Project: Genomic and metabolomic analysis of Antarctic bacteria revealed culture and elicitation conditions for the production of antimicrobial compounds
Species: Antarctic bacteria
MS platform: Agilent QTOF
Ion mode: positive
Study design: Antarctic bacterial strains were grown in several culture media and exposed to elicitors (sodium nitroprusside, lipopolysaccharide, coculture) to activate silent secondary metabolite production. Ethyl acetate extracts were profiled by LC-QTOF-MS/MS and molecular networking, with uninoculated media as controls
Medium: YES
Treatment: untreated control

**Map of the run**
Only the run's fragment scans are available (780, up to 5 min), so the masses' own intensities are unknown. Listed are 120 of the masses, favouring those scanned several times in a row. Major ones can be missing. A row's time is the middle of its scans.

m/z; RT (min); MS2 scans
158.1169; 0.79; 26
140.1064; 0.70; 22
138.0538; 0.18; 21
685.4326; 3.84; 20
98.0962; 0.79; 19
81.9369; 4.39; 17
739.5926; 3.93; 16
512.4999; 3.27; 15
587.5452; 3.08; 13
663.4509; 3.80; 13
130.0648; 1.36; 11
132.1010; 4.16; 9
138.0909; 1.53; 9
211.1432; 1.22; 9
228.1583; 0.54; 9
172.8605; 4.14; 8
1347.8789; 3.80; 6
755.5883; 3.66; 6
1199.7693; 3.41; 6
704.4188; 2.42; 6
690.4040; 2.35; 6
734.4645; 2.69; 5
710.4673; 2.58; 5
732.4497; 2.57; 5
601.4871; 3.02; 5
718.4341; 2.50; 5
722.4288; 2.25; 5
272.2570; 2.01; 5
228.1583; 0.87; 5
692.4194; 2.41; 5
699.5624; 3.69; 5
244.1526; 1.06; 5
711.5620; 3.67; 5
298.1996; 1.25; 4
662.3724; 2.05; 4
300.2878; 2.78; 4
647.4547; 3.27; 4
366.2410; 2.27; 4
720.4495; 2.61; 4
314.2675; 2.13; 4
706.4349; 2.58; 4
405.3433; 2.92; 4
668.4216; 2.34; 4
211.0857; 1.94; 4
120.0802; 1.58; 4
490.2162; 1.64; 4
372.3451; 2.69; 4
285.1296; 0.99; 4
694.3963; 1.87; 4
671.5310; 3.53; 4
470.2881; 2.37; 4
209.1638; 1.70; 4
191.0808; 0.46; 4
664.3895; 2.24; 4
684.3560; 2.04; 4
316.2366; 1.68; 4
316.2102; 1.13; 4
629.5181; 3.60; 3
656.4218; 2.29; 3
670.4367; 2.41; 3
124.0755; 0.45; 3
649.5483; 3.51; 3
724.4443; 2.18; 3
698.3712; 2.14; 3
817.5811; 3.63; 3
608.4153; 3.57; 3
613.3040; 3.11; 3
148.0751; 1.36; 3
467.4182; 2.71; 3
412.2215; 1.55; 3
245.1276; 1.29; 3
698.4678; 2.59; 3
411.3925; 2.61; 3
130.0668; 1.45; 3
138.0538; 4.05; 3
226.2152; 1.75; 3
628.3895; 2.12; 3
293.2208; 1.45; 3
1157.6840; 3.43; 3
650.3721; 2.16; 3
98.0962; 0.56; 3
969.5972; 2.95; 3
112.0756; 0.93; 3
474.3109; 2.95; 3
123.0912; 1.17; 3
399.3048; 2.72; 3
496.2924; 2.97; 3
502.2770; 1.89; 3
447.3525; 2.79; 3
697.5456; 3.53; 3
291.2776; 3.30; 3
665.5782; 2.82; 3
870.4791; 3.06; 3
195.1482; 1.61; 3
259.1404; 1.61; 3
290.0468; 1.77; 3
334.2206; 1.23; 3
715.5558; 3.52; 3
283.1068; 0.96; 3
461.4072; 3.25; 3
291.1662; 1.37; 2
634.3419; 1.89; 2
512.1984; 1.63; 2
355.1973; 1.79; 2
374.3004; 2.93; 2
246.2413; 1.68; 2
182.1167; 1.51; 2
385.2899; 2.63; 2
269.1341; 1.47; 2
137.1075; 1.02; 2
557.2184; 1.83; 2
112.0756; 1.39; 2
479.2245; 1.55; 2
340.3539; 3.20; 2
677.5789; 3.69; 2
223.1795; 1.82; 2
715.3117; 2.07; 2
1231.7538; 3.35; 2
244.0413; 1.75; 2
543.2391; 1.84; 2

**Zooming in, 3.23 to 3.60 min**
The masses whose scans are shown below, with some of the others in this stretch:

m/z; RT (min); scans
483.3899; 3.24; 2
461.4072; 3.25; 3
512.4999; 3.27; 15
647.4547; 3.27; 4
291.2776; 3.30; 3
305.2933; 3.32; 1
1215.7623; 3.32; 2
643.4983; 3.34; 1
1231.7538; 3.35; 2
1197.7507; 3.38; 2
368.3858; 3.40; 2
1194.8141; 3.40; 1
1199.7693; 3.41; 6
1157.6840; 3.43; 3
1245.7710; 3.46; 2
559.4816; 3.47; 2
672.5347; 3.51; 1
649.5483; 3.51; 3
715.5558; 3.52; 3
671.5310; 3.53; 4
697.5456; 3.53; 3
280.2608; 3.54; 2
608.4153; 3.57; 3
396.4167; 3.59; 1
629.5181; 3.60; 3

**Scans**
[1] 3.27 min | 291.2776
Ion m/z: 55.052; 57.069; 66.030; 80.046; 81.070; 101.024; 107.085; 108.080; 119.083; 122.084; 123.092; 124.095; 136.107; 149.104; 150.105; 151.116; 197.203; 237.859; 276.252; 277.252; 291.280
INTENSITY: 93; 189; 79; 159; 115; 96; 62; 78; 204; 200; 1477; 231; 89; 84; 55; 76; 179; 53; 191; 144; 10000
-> Small ions: 123.092 C7H11N2+, 81.070 C6H9+, 57.069 C4H9+. Candidate ion formulas, none certain: C19H35N2+, score 0.24.

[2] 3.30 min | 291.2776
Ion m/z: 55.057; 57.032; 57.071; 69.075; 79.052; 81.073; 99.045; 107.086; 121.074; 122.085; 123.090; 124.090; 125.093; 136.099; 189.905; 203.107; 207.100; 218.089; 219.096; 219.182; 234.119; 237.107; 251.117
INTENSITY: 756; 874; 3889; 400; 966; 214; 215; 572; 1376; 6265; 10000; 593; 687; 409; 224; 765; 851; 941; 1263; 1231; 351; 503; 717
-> Small ions: 107.086 C8H11+, 57.071 C4H9+, 57.032 C3H5O+. Candidate ion formulas, none certain: C19H35N2+, score 0.26.

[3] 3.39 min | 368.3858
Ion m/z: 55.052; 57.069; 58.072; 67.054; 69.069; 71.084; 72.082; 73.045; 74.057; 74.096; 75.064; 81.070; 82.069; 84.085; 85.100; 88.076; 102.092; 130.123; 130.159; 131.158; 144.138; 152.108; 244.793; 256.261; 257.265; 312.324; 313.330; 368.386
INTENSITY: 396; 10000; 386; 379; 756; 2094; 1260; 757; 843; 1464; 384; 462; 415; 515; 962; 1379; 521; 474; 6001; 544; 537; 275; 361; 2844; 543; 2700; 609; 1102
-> Likely formula C24H49NO ([M+H]+, ion C24H50NO+).
Ranked candidates for C24H49NO [M+H]+:
- N,N-dibutylhexadecanamide, CCCCCCCCCCCCCCCC(=O)N(CCCC)CCCC, p=0.10
- N-octylhexadecanamide, CCCCCCCCCCCCCCCC(=O)NCCCCCCCC, p=0.04
- CCCCCCCCCCCCCCCC(=O)N(CC(C)C)CC(C)C (in silico), p=0.03
- none of these, p=0.83
Fragment ions:
- 57.069 C4H9+
- 69.069 C5H9+
- 71.084 C5H11+
- 72.082 C4H10N+
- 74.096 C4H12N+
- 81.070 C6H9+
- 85.100 C6H13+
- 88.076 C4H10NO+
- 102.092 C5H12NO+
- 130.123 C7H16NO+
- 130.159 C8H20N+
- 144.138 C8H18NO+
- 256.261 C16H34NO+
- 312.324 C20H42NO+
- 368.386 C24H50NO+ precursor

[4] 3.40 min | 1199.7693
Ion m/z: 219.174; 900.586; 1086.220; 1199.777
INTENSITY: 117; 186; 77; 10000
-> Tentatively Antioxidant 1010, CC(C)(C)c1cc(CCC(=O)OCC(COC(=O)CCc2cc(C(C)(C)C)c(O)c(C(C)(C)C)c2)(COC(=O)CCc2cc(C(C)(C)C)c(O)c(C(C)(C)C)c2)COC(=O)CCc2cc(C(C)(C)C)c(O)c(C(C)(C)C)c2)cc(C(C)(C)C)c1O (C73H108O12, [M+Na]+). This scan alone may not settle the call.
Ranked candidates for C73H108O12 [M+Na]+:
- Antioxidant 1010, CC(C)(C)c1cc(CCC(=O)OCC(COC(=O)CCc2cc(C(C)(C)C)c(O)c(C(C)(C)C)c2)(COC(=O)CCc2cc(C(C)(C)C)c(O)c(C(C)(C)C)c2)COC(=O)CCc2cc(C(C)(C)C)c(O)c(C(C)(C)C)c2)cc(C(C)(C)C)c1O, p=0.59
- none of these, p=0.41
Fragment ions:
- 219.174 C15H23O+
- 1199.777 C73H108NaO12+ precursor

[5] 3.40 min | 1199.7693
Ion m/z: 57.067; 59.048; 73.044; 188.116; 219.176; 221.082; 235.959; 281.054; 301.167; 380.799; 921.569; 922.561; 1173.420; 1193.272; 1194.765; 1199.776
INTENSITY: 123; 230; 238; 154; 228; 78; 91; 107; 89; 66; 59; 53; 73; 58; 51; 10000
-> Composition C73H108NaO12+; not identified further. This scan alone may not settle the call.

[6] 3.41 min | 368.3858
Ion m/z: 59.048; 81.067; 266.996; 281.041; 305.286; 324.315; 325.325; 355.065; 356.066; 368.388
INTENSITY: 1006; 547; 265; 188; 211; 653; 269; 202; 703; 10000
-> Composition C24H50NO+; not identified further. This scan alone may not settle the call.

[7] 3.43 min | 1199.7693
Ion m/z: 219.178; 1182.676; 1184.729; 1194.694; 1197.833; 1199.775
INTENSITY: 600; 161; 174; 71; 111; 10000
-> Best ion formula, uncertain: C73H108NaO12+.

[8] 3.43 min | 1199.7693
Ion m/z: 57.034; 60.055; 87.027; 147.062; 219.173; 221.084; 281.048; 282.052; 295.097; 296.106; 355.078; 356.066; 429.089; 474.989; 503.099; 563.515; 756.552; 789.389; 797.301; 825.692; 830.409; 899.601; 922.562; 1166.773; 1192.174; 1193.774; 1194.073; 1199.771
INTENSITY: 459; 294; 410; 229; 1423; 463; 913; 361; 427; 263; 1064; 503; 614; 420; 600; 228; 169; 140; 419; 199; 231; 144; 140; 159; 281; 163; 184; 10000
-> [M+Na]+ of C73H108O12, probably Antioxidant 1010, CC(C)(C)c1cc(CCC(=O)OCC(COC(=O)CCc2cc(C(C)(C)C)c(O)c(C(C)(C)C)c2)(COC(=O)CCc2cc(C(C)(C)C)c(O)c(C(C)(C)C)c2)COC(=O)CCc2cc(C(C)(C)C)c(O)c(C(C)(C)C)c2)cc(C(C)(C)C)c1O. This scan alone may not settle the call.
Ranked candidates for C73H108O12 [M+Na]+:
- Antioxidant 1010, CC(C)(C)c1cc(CCC(=O)OCC(COC(=O)CCc2cc(C(C)(C)C)c(O)c(C(C)(C)C)c2)(COC(=O)CCc2cc(C(C)(C)C)c(O)c(C(C)(C)C)c2)COC(=O)CCc2cc(C(C)(C)C)c(O)c(C(C)(C)C)c2)cc(C(C)(C)C)c1O, p=0.86
- none of these, p=0.14
Fragment ions:
- 57.034 C3H5O+
- 1199.771 C73H108NaO12+ precursor

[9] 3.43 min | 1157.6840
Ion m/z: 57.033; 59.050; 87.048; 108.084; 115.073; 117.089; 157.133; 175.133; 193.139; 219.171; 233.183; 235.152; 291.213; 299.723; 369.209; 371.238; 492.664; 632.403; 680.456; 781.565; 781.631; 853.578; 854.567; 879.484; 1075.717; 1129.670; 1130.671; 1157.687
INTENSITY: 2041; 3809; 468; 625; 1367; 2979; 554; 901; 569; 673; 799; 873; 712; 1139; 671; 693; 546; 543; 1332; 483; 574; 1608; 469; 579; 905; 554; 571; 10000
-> Losses from the precursor: HCN to 1130.671. Small ions: 59.050 C3H7O+, 57.033 C3H5O+.

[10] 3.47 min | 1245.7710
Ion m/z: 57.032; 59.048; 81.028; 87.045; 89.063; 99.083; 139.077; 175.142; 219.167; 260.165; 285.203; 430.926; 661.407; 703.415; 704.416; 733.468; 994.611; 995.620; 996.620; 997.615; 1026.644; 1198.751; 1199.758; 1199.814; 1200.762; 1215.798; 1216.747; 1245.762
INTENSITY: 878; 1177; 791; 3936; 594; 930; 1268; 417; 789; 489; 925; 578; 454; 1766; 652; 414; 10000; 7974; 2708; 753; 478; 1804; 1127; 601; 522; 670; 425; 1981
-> Losses from the precursor: CH2O2 to 1199.758. Small ions: 87.045 C4H7O2+, 59.048 C3H7O+, 57.032 C3H5O+.

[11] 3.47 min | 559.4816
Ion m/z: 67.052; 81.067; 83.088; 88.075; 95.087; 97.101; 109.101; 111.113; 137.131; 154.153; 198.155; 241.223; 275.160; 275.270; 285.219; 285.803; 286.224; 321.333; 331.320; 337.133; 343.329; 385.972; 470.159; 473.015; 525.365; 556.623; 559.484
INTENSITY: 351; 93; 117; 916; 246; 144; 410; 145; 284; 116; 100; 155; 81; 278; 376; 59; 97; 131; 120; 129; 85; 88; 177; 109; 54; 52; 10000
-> Small ions: 109.101 C8H13+, 97.101 C7H13+, 95.087 C7H11+, 88.075 C4H10NO+. Candidate ion formulas, none certain: C35H63N2O3+, score 0.34.

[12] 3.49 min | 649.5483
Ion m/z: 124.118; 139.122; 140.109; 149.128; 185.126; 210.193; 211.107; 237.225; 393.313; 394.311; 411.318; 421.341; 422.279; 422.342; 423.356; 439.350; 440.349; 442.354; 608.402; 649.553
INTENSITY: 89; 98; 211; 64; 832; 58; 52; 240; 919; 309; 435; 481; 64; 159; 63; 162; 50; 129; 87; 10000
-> Best ion formula, uncertain: C39H73N2O5+.
Fragment ions:
- 139.122 C8H15N2+
- 149.128 C6H17N2O2+
- 211.107 C10H15N2O3+
- 393.313 C23H41N2O3+
- 411.318 C23H43N2O4+
- 421.341 C25H45N2O3+
- 423.356 C25H47N2O3+
- 439.350 C25H47N2O4+
- 442.354 C25H48NO5+
- 649.553 C39H73N2O5+ precursor

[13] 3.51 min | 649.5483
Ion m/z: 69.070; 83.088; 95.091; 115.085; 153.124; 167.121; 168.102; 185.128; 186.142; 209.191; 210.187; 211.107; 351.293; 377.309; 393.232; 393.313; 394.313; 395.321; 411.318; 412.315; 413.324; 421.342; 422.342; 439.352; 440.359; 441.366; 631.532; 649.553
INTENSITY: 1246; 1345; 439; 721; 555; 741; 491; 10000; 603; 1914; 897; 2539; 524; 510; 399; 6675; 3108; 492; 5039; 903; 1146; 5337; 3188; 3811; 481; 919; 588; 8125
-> Best ion formula, uncertain: C39H73N2O5+.
Fragment ions:
- 69.070 C5H9+
- 168.102 C9H14NO2+
- 185.128 C9H17N2O2+
- 209.191 C14H25O+
- 211.107 C10H15N2O3+
- 393.313 C23H41N2O3+
- 411.318 C23H43N2O4+
- 421.342 C25H45N2O3+
- 439.352 C25H47N2O4+
- 441.366 C25H49N2O4+
- 631.532 C39H71N2O4+
- 649.553 C39H73N2O5+ precursor

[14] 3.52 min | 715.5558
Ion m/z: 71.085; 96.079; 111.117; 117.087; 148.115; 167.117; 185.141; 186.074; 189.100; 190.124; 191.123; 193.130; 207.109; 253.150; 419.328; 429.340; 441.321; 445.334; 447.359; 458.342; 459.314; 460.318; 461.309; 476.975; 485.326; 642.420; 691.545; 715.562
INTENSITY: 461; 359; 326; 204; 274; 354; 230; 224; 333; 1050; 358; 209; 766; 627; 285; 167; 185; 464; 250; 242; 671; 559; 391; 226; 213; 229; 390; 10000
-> Small ions: 111.117 C8H15+, 71.085 C5H11+.

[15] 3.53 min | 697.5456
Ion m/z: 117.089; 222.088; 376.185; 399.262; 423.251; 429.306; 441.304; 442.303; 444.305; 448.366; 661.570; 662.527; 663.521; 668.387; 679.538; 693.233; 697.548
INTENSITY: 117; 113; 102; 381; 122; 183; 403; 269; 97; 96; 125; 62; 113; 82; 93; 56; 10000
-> Losses from the precursor: H2O to 679.538, HCl to 661.570.

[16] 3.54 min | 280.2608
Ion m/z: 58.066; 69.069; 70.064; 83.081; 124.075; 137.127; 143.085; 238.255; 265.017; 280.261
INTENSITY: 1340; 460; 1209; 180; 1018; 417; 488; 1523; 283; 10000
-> Small ions: 70.064 C4H8N+, 69.069 C5H9+, 58.066 C3H8N+.

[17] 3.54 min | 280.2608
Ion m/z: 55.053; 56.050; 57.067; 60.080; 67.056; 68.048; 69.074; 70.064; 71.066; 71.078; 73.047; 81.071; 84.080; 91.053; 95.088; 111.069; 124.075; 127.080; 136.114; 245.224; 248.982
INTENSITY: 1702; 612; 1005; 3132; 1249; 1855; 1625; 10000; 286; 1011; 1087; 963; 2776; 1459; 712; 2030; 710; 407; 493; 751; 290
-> Small ions: 84.080 C5H10N+, 70.064 C4H8N+, 67.056 C5H7+, 60.080 C3H10N+, 56.050 C3H6N+, 55.053 C4H7+. Candidate ion formulas, none certain: C18H34NO+, score 0.48.

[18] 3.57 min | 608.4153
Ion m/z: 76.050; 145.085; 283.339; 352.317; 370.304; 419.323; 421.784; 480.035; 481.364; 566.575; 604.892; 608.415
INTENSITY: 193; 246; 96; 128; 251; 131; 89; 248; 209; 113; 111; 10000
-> Best ion formula, uncertain: C36H60NNaO3P+. Another ion of the same compound would help confirm this.

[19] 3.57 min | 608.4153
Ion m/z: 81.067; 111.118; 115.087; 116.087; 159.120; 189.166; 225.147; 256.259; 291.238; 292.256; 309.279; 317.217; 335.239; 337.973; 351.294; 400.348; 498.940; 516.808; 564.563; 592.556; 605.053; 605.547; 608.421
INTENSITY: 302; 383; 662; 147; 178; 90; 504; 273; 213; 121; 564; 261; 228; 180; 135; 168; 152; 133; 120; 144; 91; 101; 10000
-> Best ion formula, uncertain: C36H60NNaO3P+. Another ion of the same compound would help confirm this.

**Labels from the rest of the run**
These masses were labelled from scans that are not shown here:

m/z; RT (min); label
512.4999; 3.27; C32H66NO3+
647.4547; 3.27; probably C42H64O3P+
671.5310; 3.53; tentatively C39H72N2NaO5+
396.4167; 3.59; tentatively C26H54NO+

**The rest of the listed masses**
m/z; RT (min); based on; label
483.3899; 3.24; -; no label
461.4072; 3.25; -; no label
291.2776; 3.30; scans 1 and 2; no label
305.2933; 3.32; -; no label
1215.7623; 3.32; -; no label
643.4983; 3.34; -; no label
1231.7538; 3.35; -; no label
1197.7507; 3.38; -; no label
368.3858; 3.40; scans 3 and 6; probably C24H49NO [M+H]+
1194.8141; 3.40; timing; probably [M+NH4]+ of the molecule that gives 1199.7693 (likely Antioxidant 1010), usually a lab contaminant
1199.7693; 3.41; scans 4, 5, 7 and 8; likely Antioxidant 1010, C73H108O12 [M+Na]+, usually a lab contaminant
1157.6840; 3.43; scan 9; no label
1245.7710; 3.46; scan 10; no label
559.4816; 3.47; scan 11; no label
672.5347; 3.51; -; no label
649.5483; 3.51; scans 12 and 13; tentatively C39H73N2O5+
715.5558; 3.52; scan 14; no label
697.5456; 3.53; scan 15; no label
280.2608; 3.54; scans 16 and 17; no label
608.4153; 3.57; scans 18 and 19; tentatively C36H60NNaO3P+
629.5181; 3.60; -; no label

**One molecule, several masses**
- At 3.41 min, 2 masses probably come from one molecule, likely Antioxidant 1010 (C73H108O12), usually a lab contaminant: 1199.7693 [M+Na]+ and 1194.8141 [M+NH4]+.